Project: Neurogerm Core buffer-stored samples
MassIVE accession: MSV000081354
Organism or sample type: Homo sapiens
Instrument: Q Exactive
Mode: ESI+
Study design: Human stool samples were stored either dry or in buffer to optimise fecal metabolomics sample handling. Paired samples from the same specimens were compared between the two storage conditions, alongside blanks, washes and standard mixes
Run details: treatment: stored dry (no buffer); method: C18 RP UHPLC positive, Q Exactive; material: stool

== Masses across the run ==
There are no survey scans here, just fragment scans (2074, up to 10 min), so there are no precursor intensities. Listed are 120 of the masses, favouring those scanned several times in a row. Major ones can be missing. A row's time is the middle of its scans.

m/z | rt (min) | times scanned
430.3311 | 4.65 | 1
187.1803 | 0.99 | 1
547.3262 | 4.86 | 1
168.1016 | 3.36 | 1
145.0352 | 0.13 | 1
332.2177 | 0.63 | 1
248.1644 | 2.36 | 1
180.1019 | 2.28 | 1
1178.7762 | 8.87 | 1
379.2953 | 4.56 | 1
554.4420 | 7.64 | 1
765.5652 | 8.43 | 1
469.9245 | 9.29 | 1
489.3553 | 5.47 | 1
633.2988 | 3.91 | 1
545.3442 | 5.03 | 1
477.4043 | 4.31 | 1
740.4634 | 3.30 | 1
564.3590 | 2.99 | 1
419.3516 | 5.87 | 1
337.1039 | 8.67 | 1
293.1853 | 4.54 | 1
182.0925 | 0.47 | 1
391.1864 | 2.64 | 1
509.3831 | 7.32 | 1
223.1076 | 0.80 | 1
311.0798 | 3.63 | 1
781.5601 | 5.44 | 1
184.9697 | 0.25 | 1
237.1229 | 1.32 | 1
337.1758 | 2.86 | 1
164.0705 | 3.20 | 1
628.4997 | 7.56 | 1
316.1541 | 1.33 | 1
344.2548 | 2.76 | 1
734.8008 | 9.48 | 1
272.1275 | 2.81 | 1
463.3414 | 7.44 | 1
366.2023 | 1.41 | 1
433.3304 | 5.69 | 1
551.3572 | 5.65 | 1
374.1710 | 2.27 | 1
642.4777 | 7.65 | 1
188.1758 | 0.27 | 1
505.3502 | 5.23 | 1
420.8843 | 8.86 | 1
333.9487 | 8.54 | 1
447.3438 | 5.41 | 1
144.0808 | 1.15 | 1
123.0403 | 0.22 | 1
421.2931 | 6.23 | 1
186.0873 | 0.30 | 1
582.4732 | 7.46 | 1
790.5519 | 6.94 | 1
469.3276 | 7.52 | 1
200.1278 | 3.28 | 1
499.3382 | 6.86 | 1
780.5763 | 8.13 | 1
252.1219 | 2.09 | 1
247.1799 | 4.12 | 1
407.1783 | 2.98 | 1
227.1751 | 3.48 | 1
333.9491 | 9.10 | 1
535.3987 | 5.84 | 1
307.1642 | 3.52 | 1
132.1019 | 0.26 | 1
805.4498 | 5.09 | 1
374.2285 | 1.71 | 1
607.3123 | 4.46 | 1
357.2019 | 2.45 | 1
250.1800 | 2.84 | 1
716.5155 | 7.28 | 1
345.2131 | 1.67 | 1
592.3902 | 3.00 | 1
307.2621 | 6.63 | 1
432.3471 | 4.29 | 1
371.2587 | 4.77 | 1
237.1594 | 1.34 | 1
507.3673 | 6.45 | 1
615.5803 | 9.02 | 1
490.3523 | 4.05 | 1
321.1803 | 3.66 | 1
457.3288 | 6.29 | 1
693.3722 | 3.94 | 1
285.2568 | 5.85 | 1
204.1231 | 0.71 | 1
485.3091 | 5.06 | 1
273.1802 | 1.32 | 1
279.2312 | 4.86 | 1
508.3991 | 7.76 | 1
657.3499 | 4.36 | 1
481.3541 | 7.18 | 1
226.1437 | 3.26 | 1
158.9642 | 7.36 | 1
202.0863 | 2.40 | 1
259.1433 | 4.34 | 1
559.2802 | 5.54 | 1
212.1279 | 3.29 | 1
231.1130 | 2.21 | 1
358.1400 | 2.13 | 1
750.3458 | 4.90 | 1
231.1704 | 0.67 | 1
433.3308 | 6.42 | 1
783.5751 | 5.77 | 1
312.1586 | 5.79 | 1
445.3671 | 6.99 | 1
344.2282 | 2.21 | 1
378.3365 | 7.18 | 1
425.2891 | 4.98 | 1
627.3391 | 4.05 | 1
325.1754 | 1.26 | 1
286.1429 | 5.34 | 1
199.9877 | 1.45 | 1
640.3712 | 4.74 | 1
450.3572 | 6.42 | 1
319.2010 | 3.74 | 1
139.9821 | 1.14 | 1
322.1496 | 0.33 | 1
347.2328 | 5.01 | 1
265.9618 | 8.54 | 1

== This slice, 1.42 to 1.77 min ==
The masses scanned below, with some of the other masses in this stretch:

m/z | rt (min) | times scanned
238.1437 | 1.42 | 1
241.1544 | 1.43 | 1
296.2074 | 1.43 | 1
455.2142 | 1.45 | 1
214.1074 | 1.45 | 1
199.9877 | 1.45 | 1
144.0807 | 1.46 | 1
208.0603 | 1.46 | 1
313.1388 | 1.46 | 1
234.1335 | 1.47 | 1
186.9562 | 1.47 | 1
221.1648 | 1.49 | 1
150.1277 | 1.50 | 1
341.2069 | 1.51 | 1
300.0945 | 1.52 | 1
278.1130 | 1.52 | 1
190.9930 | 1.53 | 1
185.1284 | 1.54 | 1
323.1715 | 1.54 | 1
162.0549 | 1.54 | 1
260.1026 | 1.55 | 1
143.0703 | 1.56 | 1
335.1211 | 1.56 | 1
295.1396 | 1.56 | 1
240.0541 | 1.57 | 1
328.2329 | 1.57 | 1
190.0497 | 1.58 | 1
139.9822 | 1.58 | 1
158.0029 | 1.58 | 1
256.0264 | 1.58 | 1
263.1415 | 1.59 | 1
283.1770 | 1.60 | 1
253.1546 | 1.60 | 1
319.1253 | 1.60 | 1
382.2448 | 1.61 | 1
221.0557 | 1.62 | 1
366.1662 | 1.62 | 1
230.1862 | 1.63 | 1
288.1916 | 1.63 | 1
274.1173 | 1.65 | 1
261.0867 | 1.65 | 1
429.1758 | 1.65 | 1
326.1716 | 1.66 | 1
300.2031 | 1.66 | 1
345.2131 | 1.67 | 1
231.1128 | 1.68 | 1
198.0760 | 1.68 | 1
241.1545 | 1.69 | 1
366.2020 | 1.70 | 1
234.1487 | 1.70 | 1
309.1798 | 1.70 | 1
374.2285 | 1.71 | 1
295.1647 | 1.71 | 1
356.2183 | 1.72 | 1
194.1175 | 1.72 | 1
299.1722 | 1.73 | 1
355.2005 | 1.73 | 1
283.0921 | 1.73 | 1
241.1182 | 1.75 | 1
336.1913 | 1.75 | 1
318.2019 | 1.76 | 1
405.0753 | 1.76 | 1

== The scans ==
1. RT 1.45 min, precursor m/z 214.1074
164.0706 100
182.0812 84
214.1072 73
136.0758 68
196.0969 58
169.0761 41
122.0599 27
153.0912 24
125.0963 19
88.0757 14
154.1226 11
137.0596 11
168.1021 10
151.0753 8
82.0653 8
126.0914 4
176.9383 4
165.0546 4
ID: C10H16NO4+; most likely C10H15NO4 as [M+H]+. No structure assigned.
Peaks: 214.1072: precursor; 196.0969: C10H14NO3+ (H2O lost); 182.0812: C9H12NO3+ (CH4O lost); 168.1021: C9H14NO2+ (CH2O2 lost); 164.0706: C9H10NO2+; 153.0912: C9H13O2+ (CH3NO2 lost); 151.0753: C9H11O2+ (CH5NO2 lost); 137.0596: C8H9O2+ (C2H7NO2 lost); 136.0758: C8H10NO+ (C2H6O3 lost); 125.0963: C8H13O+ (C2H3NO3 lost); 122.0599: C7H8NO+ (C3H8O3 lost); 88.0757: C4H10NO+ (C6H6O3 lost); 82.0653: C5H8N+ (C5H8O4 lost)

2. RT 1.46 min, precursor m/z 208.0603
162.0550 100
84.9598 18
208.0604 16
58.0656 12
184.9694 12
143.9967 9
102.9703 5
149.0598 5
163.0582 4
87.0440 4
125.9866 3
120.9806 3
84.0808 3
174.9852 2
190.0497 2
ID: Likely calcium adduct ion: CaC4H14N3O4+.

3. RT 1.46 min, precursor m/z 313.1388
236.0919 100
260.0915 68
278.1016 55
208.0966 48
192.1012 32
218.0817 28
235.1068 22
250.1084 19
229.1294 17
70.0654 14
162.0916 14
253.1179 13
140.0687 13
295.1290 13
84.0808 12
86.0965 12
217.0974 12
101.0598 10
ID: C14H21N2O6+; most likely C14H20N2O6 as [M+H]+. No structure assigned.
Peaks: 295.1290: C14H19N2O5+ (H2O lost); 278.1016: C14H16NO5+ (H2O + NH3 lost); 260.0915: C14H14NO4+ (2 H2O + NH3 lost); 253.1179: C12H17N2O4+ (C2H4O2 lost); 250.1084: C13H16NO4+ (CH5NO2 lost); 236.0919: C12H14NO4+ (C2H7NO2 lost); 235.1068: C12H15N2O3+ (C2H6O3 lost); 218.0817: C12H12NO3+; 217.0974: C12H13N2O2+; 208.0966: C11H14NO3+ (C3H7NO3 lost); 192.1012: C11H14NO2+ (C3H7NO4 lost); 162.0916: C10H12NO+ (C4H9NO5 lost); 101.0598: C5H9O2+; 86.0965: C5H12N+; 84.0808: C5H10N+; 70.0654: C4H8N+

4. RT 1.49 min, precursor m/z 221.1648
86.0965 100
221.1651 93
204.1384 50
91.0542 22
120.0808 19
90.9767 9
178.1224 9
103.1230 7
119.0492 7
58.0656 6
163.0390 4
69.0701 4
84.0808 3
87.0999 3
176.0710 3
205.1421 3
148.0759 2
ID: C13H21N2O+; most likely C13H20N2O as [M+H]+. No structure assigned.
Peaks: 221.1651: precursor; 204.1384: C13H18NO+ (NH3 lost); 178.1224: C11H16NO+ (C2H5N lost); 120.0808: C8H10N+ (C5H11NO lost); 119.0492: C8H7O+ (C5H14N2 lost); 103.1230: C5H15N2+ (C8H6O lost); 91.0542: C7H7+ (C6H14N2O lost); 86.0965: C5H12N+ (C8H9NO lost); 58.0656: C3H8N+ (C10H13NO lost)
Ranked candidates for C13H20N2O [M+H]+: N-(5-aminopentyl)-2-phenylacetamide, NCCCCCNC(=O)Cc1ccccc1 (in silico), p=0.23; none of these, p=0.77

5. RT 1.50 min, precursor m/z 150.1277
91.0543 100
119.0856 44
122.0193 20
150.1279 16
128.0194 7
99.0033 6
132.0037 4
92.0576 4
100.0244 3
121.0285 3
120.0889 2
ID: Ranked ion formulas (unconfirmed): C10H16N+ 0.48. Mass differences fit CH5N to 119.0856, C3H9N to 91.0543. Low-mass fragments fit 119.0856 C9H11+, 91.0543 C7H7+.

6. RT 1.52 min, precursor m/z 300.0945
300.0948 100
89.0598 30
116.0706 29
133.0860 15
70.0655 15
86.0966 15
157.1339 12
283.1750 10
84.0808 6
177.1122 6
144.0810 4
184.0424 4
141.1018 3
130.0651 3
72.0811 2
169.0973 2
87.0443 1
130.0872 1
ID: C13H15N3NaO4+; most likely C13H15N3O4 as [M+Na]+. No structure assigned. Another ion of the same compound would help confirm this.
Peaks: 300.0948: precursor; 169.0973: C8H13N2O2+ (C5H2NNaO2 lost); 144.0810: C10H10N+ (C3H5N2NaO4 lost); 141.1018: C7H13N2O+ (C6H2NNaO3 lost); 130.0872: C6H12NO2+ (C7H3N2NaO2 lost); 130.0651: C9H8N+ (C4H7N2NaO4 lost); 116.0706: C5H10NO2+ (C8H5N2NaO2 lost); 89.0598: C4H9O2+; 87.0443: C4H7O2+; 86.0966: C5H12N+; 84.0808: C5H10N+; 72.0811: C4H10N+; 70.0655: C4H8N+

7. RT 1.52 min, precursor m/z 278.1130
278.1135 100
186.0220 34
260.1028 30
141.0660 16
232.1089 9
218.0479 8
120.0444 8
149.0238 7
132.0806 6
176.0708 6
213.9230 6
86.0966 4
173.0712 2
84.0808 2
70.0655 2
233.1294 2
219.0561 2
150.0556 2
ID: Appears at about the same time as scan 6, and the two masses fit one molecule, C13H15N3O4, as [M+Na]+ there and [M+H]+ here. So this ion is probably C13H16N3O4+.
Peaks: 278.1135: precursor; 260.1028: C13H14N3O3+ (H2O lost); 232.1089: C12H14N3O2+ (CH2O2 lost); 176.0708: C10H10NO2+ (C3H6N2O2 lost); 173.0712: C10H9N2O+ (C3H7NO3 lost); 150.0556: C8H8NO2+ (C5H8N2O2 lost); 149.0238: C8H5O3+ (C5H11N3O lost); 141.0660: C6H9N2O2+ (C7H7NO2 lost); 132.0806: C9H10N+ (C4H6N2O4 lost); 120.0444: C7H6NO+ (C6H10N2O3 lost); 86.0966: C5H12N+ (C8H4N2O4 lost); 84.0808: C5H10N+ (C8H6N2O4 lost); 70.0655: C4H8N+

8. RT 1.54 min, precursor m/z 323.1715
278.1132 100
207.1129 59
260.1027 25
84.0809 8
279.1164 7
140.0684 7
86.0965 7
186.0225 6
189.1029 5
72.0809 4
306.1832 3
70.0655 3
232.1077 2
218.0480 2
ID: Ranked ion formulas (unconfirmed): C15H23N4O4+ 0.15. Mass differences fit C2H7N to 278.1132. Low-mass fragments fit 86.0965 C5H12N+, 84.0809 C5H10N+.

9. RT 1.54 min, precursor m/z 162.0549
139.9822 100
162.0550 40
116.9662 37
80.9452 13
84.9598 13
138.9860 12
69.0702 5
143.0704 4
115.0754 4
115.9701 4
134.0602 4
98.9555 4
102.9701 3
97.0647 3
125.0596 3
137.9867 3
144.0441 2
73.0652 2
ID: Composition C9H8NO2+; not identified further. Possibly formed in the source. Much of the strong signal is not assigned to this ion.

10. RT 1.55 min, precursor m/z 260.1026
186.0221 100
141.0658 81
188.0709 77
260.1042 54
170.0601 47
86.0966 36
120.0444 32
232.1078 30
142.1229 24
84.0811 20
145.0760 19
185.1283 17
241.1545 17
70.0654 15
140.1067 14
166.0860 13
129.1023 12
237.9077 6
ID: Composition C13H14N3O3+; not identified further. Another ion of the same compound would help confirm this.
Peaks: 260.1042: precursor; 232.1078: C12H14N3O2+ (CO lost); 188.0709: C11H10NO2+ (C2H4N2O lost); 170.0601: C11H8NO+ (C2H6N2O2 lost); 166.0860: C9H12NO2+ (C4H2N2O lost); 145.0760: C9H9N2+ (C4H5NO3 lost); 141.0658: C6H9N2O2+ (C7H5NO lost); 120.0444: C7H6NO+ (C6H8N2O2 lost); 84.0811: C5H10N+ (C8H4N2O3 lost); 70.0654: C4H8N+ (C9H6N2O3 lost)

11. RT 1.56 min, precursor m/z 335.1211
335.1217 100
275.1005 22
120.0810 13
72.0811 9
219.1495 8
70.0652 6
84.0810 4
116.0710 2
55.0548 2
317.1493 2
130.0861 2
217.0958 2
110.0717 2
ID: Best ion formula, uncertain: C14H20N2NaO6+. Another ion of the same compound would help confirm this.
Peaks: 335.1217: precursor; 275.1005: C12H16N2NaO4+ (C2H4O2 lost); 217.0958: C10H14N2NaO2+ (C4H6O4 lost); 130.0861: C6H12NO2+; 120.0810: C8H10N+; 116.0710: C5H10NO2+; 84.0810: C5H10N+; 72.0811: C4H10N+; 70.0652: C4H8N+; 55.0548: C4H7+

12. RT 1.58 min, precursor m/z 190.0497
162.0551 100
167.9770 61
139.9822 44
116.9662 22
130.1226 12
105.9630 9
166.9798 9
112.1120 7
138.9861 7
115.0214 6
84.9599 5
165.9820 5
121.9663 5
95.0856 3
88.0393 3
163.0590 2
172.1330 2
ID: Likely Kynurenic acid, O=C(O)c1cc(=O)c2ccccc2[nH]1 (C10H7NO3, [M+H]+). Much of the strong signal is not assigned to this ion.

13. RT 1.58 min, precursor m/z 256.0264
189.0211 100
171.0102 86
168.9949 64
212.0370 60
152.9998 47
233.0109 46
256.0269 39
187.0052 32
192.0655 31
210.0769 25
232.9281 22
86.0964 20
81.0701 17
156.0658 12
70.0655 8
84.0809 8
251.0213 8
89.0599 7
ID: Likely iron adduct ion: FeC9H14NO4+.

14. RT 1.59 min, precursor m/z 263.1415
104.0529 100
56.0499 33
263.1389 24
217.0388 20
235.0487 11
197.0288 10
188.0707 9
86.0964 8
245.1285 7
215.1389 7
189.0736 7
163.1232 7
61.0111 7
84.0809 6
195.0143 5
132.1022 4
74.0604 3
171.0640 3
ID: C11H23N2O3S+; most likely C11H22N2O3S as [M+H]+. No structure assigned.
Peaks: 215.1389: C10H19N2O3+ (CH4S lost); 163.1232: C10H15N2+; 104.0529: C4H10NS+ (C7H13NO3 lost); 86.0964: C5H12N+ (C6H11NO3S lost); 84.0809: C5H10N+ (C6H13NO3S lost); 61.0111: C2H5S+; 56.0499: C3H6N+
Ranked candidates for C11H22N2O3S [M+H]+: Met-Leu, CSCCC(N)C(=O)NC(CC(C)C)C(=O)O, p=0.20; methionylisoleucine, CCC(C)C(NC(=O)C(N)CCSC)C(=O)O, p=0.17; none of these, p=0.63

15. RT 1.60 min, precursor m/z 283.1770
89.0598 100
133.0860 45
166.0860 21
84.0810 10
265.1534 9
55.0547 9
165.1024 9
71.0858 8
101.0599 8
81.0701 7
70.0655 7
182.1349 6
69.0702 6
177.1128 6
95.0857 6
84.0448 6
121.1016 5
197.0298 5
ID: Low-mass fragments fit 165.1024 C9H13N2O+, 133.0860 C6H13O3+, 121.1016 C9H13+, 95.0857 C7H11+, 89.0598 C4H9O2+, 84.0810 C5H10N+, 84.0448 C4H6NO+, 81.0701 C6H9+, 71.0858 C5H11+, 70.0655 C4H8N+, 69.0702 C5H9+, 55.0547 C4H7+.

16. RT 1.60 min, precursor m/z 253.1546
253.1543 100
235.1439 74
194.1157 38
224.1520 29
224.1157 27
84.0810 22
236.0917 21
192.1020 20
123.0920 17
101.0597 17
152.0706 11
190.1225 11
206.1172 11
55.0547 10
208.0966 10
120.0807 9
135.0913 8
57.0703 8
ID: Best ion formula, uncertain: C13H21N2O3+.
Peaks: 253.1543: precursor; 235.1439: C13H19N2O2+ (H2O lost); 224.1520: C12H20N2O2+•; 224.1157: C11H16N2O3+•; 208.0966: C11H14NO3+ (C2H7N lost); 206.1172: C12H16NO2+ (CH5NO lost); 192.1020: C11H14NO2+ (C2H7NO lost); 190.1225: C12H16NO+ (CH5NO2 lost); 152.0706: C8H10NO2+ (C5H11NO lost); 135.0913: C8H11N2+ (C5H10O3 lost); 123.0920: C7H11N2+ (C6H10O3 lost); 120.0807: C8H10N+ (C5H11NO3 lost); 101.0597: C5H9O2+ (C8H12N2O lost); 84.0810: C5H10N+ (C8H11NO3 lost); 57.0703: C4H9+ (C9H12N2O3 lost); 55.0547: C4H7+ (C9H14N2O3 lost)

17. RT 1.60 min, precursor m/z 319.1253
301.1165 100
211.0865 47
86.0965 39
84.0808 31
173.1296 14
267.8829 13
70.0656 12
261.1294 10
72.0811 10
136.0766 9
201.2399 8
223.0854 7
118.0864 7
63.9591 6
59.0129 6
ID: Ranked ion formulas (unconfirmed): C14H20N2NaO5+ 0.31. Low-mass fragments fit 118.0864 C5H12NO2+, 86.0965 C5H12N+, 84.0808 C5H10N+, 72.0811 C4H10N+, 70.0656 C4H8N+, 59.0129 C2H3O2+.

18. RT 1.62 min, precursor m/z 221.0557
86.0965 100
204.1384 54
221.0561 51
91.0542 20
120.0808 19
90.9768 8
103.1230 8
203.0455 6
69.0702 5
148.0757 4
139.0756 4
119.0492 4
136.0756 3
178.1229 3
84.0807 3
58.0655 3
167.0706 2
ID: Low-mass fragments fit 91.0542 C7H7+.

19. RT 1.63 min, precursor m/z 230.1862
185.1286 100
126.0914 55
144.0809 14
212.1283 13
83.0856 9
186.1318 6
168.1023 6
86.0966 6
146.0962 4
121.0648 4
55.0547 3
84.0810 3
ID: Best ion formula, uncertain: C11H24N3O2+.
Peaks: 185.1286: C9H17N2O2+ (C2H7N lost); 126.0914: C7H12NO+ (C4H12N2O lost); 121.0648: C8H9O+; 86.0966: C5H12N+ (C6H12N2O2 lost); 83.0856: C6H11+ (C5H13N3O2 lost)

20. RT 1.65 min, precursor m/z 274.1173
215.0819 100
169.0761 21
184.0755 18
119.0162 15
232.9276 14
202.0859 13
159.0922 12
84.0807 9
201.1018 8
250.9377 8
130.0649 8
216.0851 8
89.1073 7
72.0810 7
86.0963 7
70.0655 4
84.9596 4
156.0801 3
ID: C14H16N3O3+; most likely C14H15N3O3 as [M+H]+. No structure assigned.
Peaks: 215.0819: C12H11N2O2+ (C2H5NO lost); 202.0859: C12H12NO2+ (C2H4N2O lost); 201.1018: C12H13N2O+ (C2H3NO2 lost); 184.0755: C12H10NO+ (C2H6N2O2 lost); 169.0761: C11H9N2+ (C3H7NO3 lost); 159.0922: C10H11N2+ (C4H5NO3 lost); 130.0649: C9H8N+ (C5H8N2O3 lost); 84.0807: C5H10N+ (C9H6N2O3 lost); 72.0810: C4H10N+; 70.0655: C4H8N+
Ranked candidates for C14H15N3O3 [M+H]+: NC(=O)CC1NC(C(=O)O)Cc2c1[nH]c1ccccc21 (in silico), p=0.12; none of these, p=0.88

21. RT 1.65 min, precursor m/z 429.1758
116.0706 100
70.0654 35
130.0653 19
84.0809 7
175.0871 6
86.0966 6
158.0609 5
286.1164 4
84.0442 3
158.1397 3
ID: Best ion formula, uncertain: C21H25N4O6+. Class: Carboxylic acids and derivatives.
Peaks: 175.0871: C10H11N2O+; 158.0609: C10H8NO+; 130.0653: C9H8N+; 116.0706: C5H10NO2+; 86.0966: C5H12N+; 84.0809: C5H10N+; 70.0654: C4H8N+

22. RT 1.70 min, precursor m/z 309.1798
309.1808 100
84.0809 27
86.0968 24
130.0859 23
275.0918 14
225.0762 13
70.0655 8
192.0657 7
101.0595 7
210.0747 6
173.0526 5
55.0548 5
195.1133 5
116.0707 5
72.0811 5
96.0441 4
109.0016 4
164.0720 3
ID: Ranked ion formulas (unconfirmed): C16H25N2O4+ 0.11. Low-mass fragments fit 116.0707 C5H10NO2+, 86.0968 C5H12N+, 84.0809 C5H10N+, 72.0811 C4H10N+, 70.0655 C4H8N+, 55.0548 C4H7+.

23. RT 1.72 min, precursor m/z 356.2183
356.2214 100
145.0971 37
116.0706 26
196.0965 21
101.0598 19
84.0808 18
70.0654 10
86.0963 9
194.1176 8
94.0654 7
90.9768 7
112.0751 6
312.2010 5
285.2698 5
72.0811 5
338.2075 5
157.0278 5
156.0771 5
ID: Ranked ion formulas (unconfirmed): C17H30N3O5+ 0.80. Top candidate: [M+H]+ of C17H29N3O5. If C17H30N3O5+: assigned product ions: 338.2075 C17H28N3O4+, 196.0965 C10H14NO3+, 194.1176 C11H16NO2+, 156.0771 C6H10N3O2+, 145.0971 C6H13N2O2+, 116.0706 C5H10NO2+, 112.0751 C6H10NO+, 101.0598 C5H9O2+, 94.0654 C6H8N+, 86.0963 C5H12N+, 84.0808 C5H10N+, 72.0811 C4H10N+, 70.0654 C4H8N+. Mass differences fit H2O to 338.2075.

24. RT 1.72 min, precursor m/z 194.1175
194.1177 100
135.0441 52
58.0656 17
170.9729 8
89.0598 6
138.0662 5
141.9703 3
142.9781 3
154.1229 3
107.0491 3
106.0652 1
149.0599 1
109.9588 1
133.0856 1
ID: Tentatively (4-carboxyphenyl)methyl-trimethylazanium, C[N+](C)(C)Cc1ccc(C(=O)O)cc1 (C11H16NO2, [M]+).
Peaks: 194.1177: precursor; 135.0441: C8H7O2+ (C3H9N lost); 107.0491: C7H7O+ (C4H9NO lost); 58.0656: C3H8N+ (C8H8O2 lost)
Ranked candidates for C11H16NO2 [M]+: (4-carboxyphenyl)methyl-trimethylazanium, C[N+](C)(C)Cc1ccc(C(=O)O)cc1, p=0.54; (3-carboxyphenyl)methyl-trimethylazanium, C[N+](C)(C)Cc1cccc(C(=O)O)c1, p=0.06; none of these, p=0.40

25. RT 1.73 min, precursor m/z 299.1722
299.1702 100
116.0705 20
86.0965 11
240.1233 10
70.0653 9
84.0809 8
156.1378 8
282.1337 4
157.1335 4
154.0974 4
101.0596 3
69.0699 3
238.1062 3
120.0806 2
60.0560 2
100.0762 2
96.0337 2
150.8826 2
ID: Low-mass fragments fit 157.1335 C8H17N2O+, 154.0974 C7H12N3O+, 120.0806 C8H10N+, 116.0705 C5H10NO2+, 100.0762 C5H10NO+, 86.0965 C5H12N+, 84.0809 C5H10N+, 70.0653 C4H8N+, 69.0699 C5H9+.

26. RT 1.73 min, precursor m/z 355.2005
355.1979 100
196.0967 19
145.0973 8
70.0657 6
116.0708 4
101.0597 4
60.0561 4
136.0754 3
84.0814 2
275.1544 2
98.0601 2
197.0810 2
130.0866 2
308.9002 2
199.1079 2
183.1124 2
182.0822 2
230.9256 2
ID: Ranked ion formulas (unconfirmed): C21H27N2O3+ 0.17. Low-mass fragments fit 145.0973 C6H13N2O2+, 130.0866 C6H12NO2+, 116.0708 C5H10NO2+, 101.0597 C5H9O2+, 98.0601 C5H8NO+, 84.0814 C5H10N+, 70.0657 C4H8N+.

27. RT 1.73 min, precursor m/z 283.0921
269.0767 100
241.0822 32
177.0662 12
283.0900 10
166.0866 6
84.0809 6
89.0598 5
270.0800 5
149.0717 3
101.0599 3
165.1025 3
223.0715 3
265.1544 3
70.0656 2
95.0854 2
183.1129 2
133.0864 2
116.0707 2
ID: Best ion formula, uncertain: C12H15N2O6+.
Peaks: 283.0900: precursor; 269.0767: C11H13N2O6+ (CH2 lost); 241.0822: C10H13N2O5+ (C2H2O lost); 177.0662: C9H9N2O2+ (C3H6O4 lost); 166.0866: C9H12NO2+ (C3H3NO4 lost); 89.0598: C4H9O2+ (C8H6N2O4 lost); 84.0809: C5H10N+ (C7H5NO6 lost)

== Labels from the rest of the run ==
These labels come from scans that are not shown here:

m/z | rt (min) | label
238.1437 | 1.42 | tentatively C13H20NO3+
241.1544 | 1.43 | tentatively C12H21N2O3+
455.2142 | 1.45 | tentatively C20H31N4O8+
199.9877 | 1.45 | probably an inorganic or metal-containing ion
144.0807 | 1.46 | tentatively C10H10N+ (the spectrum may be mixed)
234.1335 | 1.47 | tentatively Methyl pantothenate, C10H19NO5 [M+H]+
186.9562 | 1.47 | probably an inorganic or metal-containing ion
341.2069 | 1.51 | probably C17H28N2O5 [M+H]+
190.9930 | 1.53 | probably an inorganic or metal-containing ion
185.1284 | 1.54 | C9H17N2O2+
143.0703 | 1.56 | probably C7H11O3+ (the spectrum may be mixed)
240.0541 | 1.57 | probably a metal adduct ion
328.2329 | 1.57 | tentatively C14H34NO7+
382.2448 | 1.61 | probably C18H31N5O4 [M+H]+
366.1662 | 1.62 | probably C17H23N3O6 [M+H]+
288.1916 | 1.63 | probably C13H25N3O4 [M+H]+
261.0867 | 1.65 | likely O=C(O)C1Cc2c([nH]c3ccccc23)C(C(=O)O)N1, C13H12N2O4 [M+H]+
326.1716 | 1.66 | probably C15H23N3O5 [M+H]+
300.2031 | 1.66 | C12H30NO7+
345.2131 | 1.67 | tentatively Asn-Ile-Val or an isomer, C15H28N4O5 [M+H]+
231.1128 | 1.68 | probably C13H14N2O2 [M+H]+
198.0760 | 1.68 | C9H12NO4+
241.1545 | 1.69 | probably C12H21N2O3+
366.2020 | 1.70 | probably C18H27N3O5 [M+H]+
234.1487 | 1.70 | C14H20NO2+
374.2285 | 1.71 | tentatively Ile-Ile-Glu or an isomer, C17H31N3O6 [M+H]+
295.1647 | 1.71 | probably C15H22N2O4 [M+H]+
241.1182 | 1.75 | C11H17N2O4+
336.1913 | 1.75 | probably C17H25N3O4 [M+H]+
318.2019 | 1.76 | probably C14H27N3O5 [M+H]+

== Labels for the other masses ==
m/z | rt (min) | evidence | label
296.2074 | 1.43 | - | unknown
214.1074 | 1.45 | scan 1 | probably C10H15NO4 [M+H]+
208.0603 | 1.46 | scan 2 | probably a calcium adduct ion
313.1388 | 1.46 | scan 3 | probably C14H20N2O6 [M+H]+
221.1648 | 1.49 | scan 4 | probably C13H20N2O [M+H]+
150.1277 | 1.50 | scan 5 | unknown
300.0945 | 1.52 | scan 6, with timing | probably [M+Na]+ of the molecule that gives 278.1130 (C13H15N3O4)
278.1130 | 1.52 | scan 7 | probably C13H15N3O4 [M+H]+
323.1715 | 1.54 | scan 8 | unknown
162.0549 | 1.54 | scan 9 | probably C9H8NO2+ (the spectrum may be mixed)
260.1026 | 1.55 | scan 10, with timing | probably [M+H-H2O]+ of the molecule that gives 278.1130 (C13H15N3O4)
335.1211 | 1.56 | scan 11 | tentatively C14H20N2NaO6+
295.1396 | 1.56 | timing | probably [M+NH4]+ of the molecule that gives 278.1130 (C13H15N3O4)
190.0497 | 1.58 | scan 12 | likely Kynurenic acid, C10H7NO3 [M+H]+ (the spectrum may be mixed)
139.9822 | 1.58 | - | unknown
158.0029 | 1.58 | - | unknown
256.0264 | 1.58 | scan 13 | probably an iron adduct ion
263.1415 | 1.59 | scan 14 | probably C11H22N2O3S [M+H]+
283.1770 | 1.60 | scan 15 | unknown
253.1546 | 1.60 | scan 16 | tentatively C13H21N2O3+
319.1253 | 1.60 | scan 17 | unknown
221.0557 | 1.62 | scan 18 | unknown
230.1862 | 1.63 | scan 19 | tentatively C11H24N3O2+
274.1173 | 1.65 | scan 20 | probably C14H15N3O3 [M+H]+
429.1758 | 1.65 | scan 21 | tentatively C21H25N4O6+
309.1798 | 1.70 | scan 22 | unknown
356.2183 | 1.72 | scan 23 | unknown
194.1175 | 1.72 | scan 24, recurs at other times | tentatively (4-carboxyphenyl)methyl-trimethylazanium, C11H16NO2 [M]+, usually a lab contaminant (perhaps background, or a peak's tail)
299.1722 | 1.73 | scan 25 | unknown
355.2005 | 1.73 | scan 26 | unknown
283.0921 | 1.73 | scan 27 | tentatively C12H15N2O6+
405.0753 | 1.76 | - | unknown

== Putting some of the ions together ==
- At 1.52 min, 4 masses probably come from one molecule, C13H15N3O4: 278.1130 [M+H]+, 300.0945 [M+Na]+, 295.1396 [M+NH4]+ and 260.1026 [M+H-H2O]+.